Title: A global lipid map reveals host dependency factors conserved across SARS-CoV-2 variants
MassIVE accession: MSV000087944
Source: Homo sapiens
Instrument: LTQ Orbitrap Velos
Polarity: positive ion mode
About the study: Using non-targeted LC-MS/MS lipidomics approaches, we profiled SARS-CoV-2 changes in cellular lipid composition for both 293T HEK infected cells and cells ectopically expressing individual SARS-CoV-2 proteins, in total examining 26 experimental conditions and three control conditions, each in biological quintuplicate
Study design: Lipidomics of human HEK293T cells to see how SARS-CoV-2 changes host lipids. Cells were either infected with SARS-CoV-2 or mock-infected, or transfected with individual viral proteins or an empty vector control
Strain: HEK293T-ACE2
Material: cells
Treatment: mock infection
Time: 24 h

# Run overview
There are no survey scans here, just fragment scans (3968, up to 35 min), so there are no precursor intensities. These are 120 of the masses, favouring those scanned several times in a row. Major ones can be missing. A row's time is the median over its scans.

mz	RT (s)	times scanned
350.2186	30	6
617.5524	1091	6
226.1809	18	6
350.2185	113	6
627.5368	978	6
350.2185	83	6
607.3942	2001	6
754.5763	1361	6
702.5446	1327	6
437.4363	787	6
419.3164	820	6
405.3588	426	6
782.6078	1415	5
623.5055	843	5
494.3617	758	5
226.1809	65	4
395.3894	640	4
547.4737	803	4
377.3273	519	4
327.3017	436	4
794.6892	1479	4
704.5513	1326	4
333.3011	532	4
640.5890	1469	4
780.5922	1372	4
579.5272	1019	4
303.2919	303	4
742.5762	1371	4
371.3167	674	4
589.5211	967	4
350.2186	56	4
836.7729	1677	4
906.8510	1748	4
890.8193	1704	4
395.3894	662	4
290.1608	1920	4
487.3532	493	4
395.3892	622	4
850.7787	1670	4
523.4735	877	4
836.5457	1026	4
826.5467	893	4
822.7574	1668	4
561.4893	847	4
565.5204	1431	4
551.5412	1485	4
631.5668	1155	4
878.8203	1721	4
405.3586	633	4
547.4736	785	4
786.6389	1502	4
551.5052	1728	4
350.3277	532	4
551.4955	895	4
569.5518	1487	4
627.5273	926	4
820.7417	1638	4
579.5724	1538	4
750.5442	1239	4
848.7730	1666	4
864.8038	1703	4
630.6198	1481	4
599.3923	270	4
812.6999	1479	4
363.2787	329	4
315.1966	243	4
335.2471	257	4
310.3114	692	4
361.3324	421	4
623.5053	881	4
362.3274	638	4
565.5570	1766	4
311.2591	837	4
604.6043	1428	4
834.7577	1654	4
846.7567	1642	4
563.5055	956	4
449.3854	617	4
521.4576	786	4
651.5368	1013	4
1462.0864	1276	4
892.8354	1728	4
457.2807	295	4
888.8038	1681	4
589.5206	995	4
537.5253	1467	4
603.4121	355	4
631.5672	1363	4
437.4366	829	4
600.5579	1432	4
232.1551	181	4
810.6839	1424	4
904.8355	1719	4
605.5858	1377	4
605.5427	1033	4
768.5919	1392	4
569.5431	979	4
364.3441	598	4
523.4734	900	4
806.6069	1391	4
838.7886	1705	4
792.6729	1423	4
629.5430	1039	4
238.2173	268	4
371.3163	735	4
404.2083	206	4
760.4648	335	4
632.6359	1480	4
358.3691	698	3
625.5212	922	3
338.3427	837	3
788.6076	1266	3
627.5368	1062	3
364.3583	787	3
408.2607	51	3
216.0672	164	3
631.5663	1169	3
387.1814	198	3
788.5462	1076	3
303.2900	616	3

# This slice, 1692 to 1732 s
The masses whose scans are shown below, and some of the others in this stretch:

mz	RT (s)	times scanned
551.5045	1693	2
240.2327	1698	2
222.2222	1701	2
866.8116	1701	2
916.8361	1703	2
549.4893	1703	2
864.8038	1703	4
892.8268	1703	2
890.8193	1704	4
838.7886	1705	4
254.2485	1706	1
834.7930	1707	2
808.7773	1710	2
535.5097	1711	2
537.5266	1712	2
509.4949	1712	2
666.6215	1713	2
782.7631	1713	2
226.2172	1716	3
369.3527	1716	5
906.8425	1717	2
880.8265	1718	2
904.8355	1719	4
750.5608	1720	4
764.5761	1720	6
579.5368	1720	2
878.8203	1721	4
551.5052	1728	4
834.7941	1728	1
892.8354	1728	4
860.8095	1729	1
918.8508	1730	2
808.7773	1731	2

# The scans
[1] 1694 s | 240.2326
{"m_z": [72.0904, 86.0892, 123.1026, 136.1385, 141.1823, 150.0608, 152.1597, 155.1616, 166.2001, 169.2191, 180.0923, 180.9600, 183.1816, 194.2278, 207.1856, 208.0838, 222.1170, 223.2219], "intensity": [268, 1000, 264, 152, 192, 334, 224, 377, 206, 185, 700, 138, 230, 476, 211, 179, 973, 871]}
Precursor loses CH2O2 to 194.2278.

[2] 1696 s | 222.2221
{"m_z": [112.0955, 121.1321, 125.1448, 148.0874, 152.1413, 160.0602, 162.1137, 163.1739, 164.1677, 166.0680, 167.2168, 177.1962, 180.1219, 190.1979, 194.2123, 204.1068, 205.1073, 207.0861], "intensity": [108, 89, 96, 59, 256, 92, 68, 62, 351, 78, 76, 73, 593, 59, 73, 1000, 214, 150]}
Ion formula probably C15H28N+. Some main peaks are unassigned, so the spectrum may be mixed.

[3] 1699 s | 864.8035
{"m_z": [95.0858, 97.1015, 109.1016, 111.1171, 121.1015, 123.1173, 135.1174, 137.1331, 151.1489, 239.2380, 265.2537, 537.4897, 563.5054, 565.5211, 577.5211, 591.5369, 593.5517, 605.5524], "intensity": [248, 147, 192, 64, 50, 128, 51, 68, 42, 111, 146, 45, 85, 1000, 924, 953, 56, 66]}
[M+NH4]+ of TG 51:1, C54H102O6 (rule-based lipid annotation).
Peaks:
95.0858: C7H11+
97.1015: C7H13+
109.1016: C8H13+
111.1171: C8H15+
121.1015: C9H13+
123.1173: C9H15+
135.1174: C10H15+
137.1331: C10H17+
151.1489: C11H19+
239.2380: C16H31O+
265.2537: C18H33O+
537.4897: C34H65O4+
563.5054: C36H67O4+
565.5211: C36H69O4+
577.5211: C37H69O4+
591.5369: C38H71O4+
593.5517: C38H73O4+
605.5524: C39H73O4+

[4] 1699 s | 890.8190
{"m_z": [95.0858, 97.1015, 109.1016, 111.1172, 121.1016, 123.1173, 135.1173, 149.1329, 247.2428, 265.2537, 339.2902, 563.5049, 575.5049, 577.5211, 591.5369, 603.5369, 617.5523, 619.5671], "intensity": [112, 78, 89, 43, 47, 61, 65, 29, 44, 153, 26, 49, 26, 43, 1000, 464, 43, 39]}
[M+NH4]+ of TG 53:2, C56H104O6 (rule-based lipid annotation).
Peaks:
95.0858: C7H11+
97.1015: C7H13+
109.1016: C8H13+
111.1172: C8H15+
121.1016: C9H13+
123.1173: C9H15+
135.1173: C10H15+
247.2428: C18H31+
265.2537: C18H33O+
563.5049: C36H67O4+
577.5211: C37H69O4+
591.5369: C38H71O4+
603.5369: C39H71O4+
617.5523: C40H73O4+

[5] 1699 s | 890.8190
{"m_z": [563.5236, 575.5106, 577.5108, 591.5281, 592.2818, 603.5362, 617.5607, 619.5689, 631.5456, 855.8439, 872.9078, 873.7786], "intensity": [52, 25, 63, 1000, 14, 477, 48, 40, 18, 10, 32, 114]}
Ion formula C56H108NO6+; adduct and structure open. Some main peaks are unassigned, so the spectrum may be mixed.

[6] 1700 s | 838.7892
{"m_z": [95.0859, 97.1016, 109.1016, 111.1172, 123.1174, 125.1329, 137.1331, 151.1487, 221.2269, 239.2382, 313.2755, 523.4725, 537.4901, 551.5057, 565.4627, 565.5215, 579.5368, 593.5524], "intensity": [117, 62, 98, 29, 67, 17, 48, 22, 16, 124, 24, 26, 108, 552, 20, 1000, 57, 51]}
Lipid: TG 49:0 (C52H100O6, [M+NH4]+).
Peaks:
95.0859: C7H11+
97.1016: C7H13+
109.1016: C8H13+
123.1174: C9H15+
137.1331: C10H17+
239.2382: C16H31O+
537.4901: C34H65O4+
551.5057: C35H67O4+
565.5215: C36H69O4+
579.5368: C37H71O4+
593.5524: C38H73O4+

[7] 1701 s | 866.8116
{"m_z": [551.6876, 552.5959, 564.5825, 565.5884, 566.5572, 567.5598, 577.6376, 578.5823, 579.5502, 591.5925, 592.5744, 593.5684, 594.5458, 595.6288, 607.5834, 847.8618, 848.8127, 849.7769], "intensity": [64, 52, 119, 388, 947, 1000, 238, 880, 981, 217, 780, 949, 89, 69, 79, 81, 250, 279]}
Ion formula probably C54H106NO6+. The selected precursor is its M+2 isotope peak.

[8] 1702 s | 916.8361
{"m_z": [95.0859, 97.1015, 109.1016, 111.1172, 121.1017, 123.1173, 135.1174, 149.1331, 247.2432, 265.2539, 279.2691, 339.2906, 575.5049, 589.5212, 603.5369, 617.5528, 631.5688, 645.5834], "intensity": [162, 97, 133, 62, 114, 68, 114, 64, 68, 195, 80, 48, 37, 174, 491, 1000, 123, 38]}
Level 3: TG 55:3 | C58H106O6 | [M+NH4]+.
Peaks:
95.0859: C7H11+
97.1015: C7H13+
109.1016: C8H13+
111.1172: C8H15+
121.1017: C9H13+
123.1173: C9H15+
135.1174: C10H15+
149.1331: C11H17+
247.2432: C18H31+
265.2539: C18H33O+
279.2691: C19H35O+
339.2906: C21H39O3+
589.5212: C38H69O4+
603.5369: C39H71O4+
617.5528: C40H73O4+
631.5688: C41H75O4+

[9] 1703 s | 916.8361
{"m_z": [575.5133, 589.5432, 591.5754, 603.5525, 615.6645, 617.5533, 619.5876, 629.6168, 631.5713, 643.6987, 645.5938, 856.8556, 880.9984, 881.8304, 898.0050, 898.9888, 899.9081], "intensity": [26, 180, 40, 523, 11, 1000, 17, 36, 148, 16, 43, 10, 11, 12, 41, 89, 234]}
Likely formula C58H106O6 ([M+NH4]+, ion C58H110NO6+). (p = 1.00). Class: Glycerolipids.
Peaks:
589.5432: C35H73O6+
617.5533: C40H73O4+

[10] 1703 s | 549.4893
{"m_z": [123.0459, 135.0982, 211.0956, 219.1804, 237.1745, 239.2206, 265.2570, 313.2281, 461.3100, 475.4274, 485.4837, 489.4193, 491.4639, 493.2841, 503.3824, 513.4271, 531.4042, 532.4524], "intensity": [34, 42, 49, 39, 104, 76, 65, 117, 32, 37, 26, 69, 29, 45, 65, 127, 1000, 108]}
Ion formula C35H65O4+; adduct and structure open. This scan alone may not settle the call. Some main peaks are unassigned, so the spectrum may be mixed.

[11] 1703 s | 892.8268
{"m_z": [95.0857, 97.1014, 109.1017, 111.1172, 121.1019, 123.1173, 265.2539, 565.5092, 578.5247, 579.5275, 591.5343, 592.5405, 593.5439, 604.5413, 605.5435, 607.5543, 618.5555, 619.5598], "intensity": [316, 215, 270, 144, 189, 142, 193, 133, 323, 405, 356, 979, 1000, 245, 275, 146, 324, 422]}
Ion formula C56H108NO6+; adduct and structure open. The selected precursor is its M+2 isotope peak.

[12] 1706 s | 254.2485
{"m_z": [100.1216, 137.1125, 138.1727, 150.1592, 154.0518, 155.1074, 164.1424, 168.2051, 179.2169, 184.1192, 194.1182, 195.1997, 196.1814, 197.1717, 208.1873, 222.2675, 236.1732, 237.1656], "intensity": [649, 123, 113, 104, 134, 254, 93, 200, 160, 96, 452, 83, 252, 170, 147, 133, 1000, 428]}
Precursor loses C2H5NO2 to 179.2169.

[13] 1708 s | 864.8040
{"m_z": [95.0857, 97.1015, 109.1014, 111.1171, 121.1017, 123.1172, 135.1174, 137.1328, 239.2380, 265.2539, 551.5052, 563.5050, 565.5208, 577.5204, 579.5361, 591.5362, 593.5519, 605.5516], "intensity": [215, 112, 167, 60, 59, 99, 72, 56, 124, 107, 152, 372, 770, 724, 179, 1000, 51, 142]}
[M+NH4]+ of TG 51:1, C54H102O6 (rule-based lipid annotation).
Peaks:
95.0857: C7H11+
97.1015: C7H13+
109.1014: C8H13+
111.1171: C8H15+
121.1017: C9H13+
123.1172: C9H15+
135.1174: C10H15+
137.1328: C10H17+
239.2380: C16H31O+
265.2539: C18H33O+
551.5052: C35H67O4+
563.5050: C36H67O4+
565.5208: C36H69O4+
577.5204: C37H69O4+
579.5361: C37H71O4+
591.5362: C38H71O4+
593.5519: C38H73O4+
605.5516: C39H73O4+

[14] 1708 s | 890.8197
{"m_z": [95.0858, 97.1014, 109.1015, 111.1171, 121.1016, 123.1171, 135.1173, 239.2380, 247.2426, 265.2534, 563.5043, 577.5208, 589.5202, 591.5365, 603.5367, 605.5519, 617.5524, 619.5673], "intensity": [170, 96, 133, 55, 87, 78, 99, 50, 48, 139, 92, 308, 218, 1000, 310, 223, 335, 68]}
triacylglycerol; TG 53:2; C56H104O6; [M+NH4]+.
Peaks:
95.0858: C7H11+
97.1014: C7H13+
109.1015: C8H13+
111.1171: C8H15+
121.1016: C9H13+
123.1171: C9H15+
135.1173: C10H15+
239.2380: C16H31O+
247.2426: C18H31+
265.2534: C18H33O+
563.5043: C36H67O4+
577.5208: C37H69O4+
589.5202: C38H69O4+
591.5365: C38H71O4+
603.5367: C39H71O4+
605.5519: C39H73O4+
617.5524: C40H73O4+
619.5673: C40H75O4+

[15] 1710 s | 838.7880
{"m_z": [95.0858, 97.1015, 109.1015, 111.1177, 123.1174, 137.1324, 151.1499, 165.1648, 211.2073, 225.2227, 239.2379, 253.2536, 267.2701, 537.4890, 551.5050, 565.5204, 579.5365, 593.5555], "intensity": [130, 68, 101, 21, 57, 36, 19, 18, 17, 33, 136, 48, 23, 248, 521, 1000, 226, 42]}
triacylglycerol; TG 49:0; C52H100O6; [M+NH4]+.
Peaks:
95.0858: C7H11+
97.1015: C7H13+
109.1015: C8H13+
123.1174: C9H15+
239.2379: C16H31O+
253.2536: C17H33O+
537.4890: C34H65O4+
551.5050: C35H67O4+
565.5204: C36H69O4+
579.5365: C37H71O4+

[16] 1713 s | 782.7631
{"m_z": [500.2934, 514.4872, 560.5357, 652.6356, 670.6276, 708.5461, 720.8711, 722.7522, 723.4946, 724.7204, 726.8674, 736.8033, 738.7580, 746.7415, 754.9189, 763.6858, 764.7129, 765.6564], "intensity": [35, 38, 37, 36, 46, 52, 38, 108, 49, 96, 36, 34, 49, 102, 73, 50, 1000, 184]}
Ion formula probably C49H100NO5+.

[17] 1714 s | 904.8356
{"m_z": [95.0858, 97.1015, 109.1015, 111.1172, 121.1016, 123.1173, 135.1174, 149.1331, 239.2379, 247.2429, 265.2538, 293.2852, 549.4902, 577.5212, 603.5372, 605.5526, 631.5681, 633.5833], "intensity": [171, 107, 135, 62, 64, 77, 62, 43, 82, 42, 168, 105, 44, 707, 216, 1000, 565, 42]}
Lipid: TG 54:2 (C57H106O6, [M+NH4]+).
Peaks:
95.0858: C7H11+
97.1015: C7H13+
109.1015: C8H13+
111.1172: C8H15+
121.1016: C9H13+
123.1173: C9H15+
135.1174: C10H15+
149.1331: C11H17+
239.2379: C16H31O+
247.2429: C18H31+
265.2538: C18H33O+
293.2852: C20H37O+
549.4902: C35H65O4+
577.5212: C37H69O4+
603.5372: C39H71O4+
605.5526: C39H73O4+
631.5681: C41H75O4+
633.5833: C41H77O4+

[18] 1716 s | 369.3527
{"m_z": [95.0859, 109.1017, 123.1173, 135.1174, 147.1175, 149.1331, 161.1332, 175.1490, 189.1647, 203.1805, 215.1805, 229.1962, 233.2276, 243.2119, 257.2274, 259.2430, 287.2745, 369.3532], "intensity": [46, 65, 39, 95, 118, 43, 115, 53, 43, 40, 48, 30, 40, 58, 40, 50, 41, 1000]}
Ion formula C27H45+; adduct and structure open. (p = 1.00). Class: Steroids and steroid derivatives.
Peaks:
95.0859: C7H11+
109.1017: C8H13+
123.1173: C9H15+
135.1174: C10H15+
147.1175: C11H15+
149.1331: C11H17+
161.1332: C12H17+
175.1490: C13H19+
189.1647: C14H21+
203.1805: C15H23+
215.1805: C16H23+
229.1962: C17H25+
233.2276: C17H29+
243.2119: C18H27+
257.2274: C19H29+
259.2430: C19H31+
287.2745: C21H35+ (C6H10 lost)
369.3532: C27H45+ precursor

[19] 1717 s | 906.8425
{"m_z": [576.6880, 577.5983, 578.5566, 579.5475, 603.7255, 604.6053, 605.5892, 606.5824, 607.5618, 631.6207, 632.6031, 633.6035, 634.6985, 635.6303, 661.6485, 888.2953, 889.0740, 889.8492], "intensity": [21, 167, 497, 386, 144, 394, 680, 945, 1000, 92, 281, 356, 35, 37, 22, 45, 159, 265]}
Ion formula probably C57H110NO6+. The selected precursor is its M+2 isotope peak.

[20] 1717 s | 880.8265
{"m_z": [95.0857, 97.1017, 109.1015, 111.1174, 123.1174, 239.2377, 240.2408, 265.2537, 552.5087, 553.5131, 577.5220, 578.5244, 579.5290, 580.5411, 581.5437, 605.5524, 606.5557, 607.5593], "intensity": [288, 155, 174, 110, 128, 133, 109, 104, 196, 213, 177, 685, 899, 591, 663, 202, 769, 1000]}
Ion formula C55H108NO6+; adduct and structure open. The selected precursor is its M+2 isotope peak.

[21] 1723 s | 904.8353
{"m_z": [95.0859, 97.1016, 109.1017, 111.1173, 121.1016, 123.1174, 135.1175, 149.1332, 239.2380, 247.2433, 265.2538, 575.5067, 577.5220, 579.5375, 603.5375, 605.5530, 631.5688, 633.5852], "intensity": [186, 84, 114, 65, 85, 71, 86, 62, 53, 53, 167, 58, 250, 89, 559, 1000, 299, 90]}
Level 3: TG 54:2 | C57H106O6 | [M+NH4]+.
Peaks:
95.0859: C7H11+
97.1016: C7H13+
109.1017: C8H13+
111.1173: C8H15+
121.1016: C9H13+
123.1174: C9H15+
135.1175: C10H15+
149.1332: C11H17+
239.2380: C16H31O+
247.2433: C18H31+
265.2538: C18H33O+
575.5067: C37H67O4+
577.5220: C37H69O4+
579.5375: C37H71O4+
603.5375: C39H71O4+
605.5530: C39H73O4+
631.5688: C41H75O4+
633.5852: C41H77O4+

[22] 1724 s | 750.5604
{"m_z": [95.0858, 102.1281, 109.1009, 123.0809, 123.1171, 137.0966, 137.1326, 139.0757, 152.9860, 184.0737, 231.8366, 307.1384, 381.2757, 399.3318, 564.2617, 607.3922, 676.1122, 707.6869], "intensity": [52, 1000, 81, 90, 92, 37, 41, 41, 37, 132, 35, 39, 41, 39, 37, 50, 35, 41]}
Small ions: 123.1171 C9H15+, 123.0809 C8H11O+, 109.1009 C8H13+, 102.1281 C6H16N+, 95.0858 C7H11+.

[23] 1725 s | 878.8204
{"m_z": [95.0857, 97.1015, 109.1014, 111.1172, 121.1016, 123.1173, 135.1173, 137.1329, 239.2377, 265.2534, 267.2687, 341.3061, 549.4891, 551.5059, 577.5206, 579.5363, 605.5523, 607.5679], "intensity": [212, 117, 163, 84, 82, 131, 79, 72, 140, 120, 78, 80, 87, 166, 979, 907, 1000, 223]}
triacylglycerol; TG 52:1; C55H104O6; [M+NH4]+.
Peaks:
95.0857: C7H11+
97.1015: C7H13+
109.1014: C8H13+
111.1172: C8H15+
121.1016: C9H13+
123.1173: C9H15+
135.1173: C10H15+
137.1329: C10H17+
239.2377: C16H31O+
265.2534: C18H33O+
267.2687: C18H35O+
341.3061: C21H41O3+
549.4891: C35H65O4+
551.5059: C35H67O4+
577.5206: C37H69O4+
579.5363: C37H71O4+
605.5523: C39H73O4+
607.5679: C39H75O4+

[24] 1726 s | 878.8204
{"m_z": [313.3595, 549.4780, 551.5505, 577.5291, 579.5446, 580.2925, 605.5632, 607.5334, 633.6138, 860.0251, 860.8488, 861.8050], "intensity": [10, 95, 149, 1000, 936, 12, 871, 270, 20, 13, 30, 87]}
Ion formula probably C55H108NO6+. This scan alone may not settle the call.

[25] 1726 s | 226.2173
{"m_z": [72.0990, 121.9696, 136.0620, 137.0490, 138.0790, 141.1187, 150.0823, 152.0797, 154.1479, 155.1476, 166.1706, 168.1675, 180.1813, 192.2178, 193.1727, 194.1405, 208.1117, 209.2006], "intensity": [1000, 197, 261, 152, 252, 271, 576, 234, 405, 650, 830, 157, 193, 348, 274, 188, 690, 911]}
Ion formula probably C14H28NO+. This scan alone may not settle the call. Some main peaks are unassigned, so the spectrum may be mixed.

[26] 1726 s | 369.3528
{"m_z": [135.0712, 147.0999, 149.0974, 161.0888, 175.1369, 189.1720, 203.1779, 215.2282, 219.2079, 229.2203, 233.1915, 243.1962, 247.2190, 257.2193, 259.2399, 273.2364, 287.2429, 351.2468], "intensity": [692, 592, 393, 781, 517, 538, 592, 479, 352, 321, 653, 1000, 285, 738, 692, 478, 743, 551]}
Ion formula probably C27H45+. This scan alone may not settle the call. Some main peaks are unassigned, so the spectrum may be mixed.

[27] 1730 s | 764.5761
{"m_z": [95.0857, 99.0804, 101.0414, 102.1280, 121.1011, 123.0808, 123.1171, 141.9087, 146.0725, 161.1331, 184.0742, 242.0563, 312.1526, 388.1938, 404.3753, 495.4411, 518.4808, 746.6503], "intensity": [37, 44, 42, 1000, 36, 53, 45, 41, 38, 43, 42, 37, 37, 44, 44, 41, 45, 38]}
Small ions: 123.0808 C8H11O+, 102.1280 C6H16N+.

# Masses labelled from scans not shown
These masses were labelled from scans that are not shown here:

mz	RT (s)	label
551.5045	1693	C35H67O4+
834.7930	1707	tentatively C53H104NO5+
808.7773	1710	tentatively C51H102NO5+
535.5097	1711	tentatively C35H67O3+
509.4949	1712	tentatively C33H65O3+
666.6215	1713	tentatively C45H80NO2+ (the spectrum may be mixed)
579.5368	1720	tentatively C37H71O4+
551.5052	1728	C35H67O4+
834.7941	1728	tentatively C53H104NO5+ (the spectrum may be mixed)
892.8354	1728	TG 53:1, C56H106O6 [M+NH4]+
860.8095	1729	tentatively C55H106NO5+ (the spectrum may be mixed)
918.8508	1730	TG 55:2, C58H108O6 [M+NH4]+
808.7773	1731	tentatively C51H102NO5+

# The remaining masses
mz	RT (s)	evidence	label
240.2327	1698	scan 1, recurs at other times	unknown (perhaps background, or a peak's tail)
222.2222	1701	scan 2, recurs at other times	tentatively C15H28N+ (the spectrum may be mixed) (perhaps background, or a peak's tail)
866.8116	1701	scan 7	perhaps an isotope peak of C54H106NO6+
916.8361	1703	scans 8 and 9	TG 55:3, C58H106O6 [M+NH4]+
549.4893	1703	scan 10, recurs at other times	probably C35H65O4+ (the spectrum may be mixed) (perhaps background, or a peak's tail)
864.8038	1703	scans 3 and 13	TG 51:1, C54H102O6 [M+NH4]+
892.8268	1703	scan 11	perhaps an isotope peak of C56H108NO6+
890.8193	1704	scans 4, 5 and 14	TG 53:2, C56H104O6 [M+NH4]+
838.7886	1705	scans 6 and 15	TG 49:0, C52H100O6 [M+NH4]+
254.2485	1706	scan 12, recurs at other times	unknown (perhaps background, or a peak's tail)
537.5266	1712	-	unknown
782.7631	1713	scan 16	tentatively C49H100NO5+
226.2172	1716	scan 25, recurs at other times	tentatively C14H28NO+ (the spectrum may be mixed) (perhaps background, or a peak's tail)
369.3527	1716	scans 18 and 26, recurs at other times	C27H45+ (perhaps background, or a peak's tail)
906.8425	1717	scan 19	perhaps an isotope peak of C57H110NO6+
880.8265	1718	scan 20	perhaps an isotope peak of C55H108NO6+
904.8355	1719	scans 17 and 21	TG 54:2, C57H106O6 [M+NH4]+
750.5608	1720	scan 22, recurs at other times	unknown (perhaps background, or a peak's tail)
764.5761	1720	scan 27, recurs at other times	unknown (perhaps background, or a peak's tail)
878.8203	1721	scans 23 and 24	TG 52:1, C55H104O6 [M+NH4]+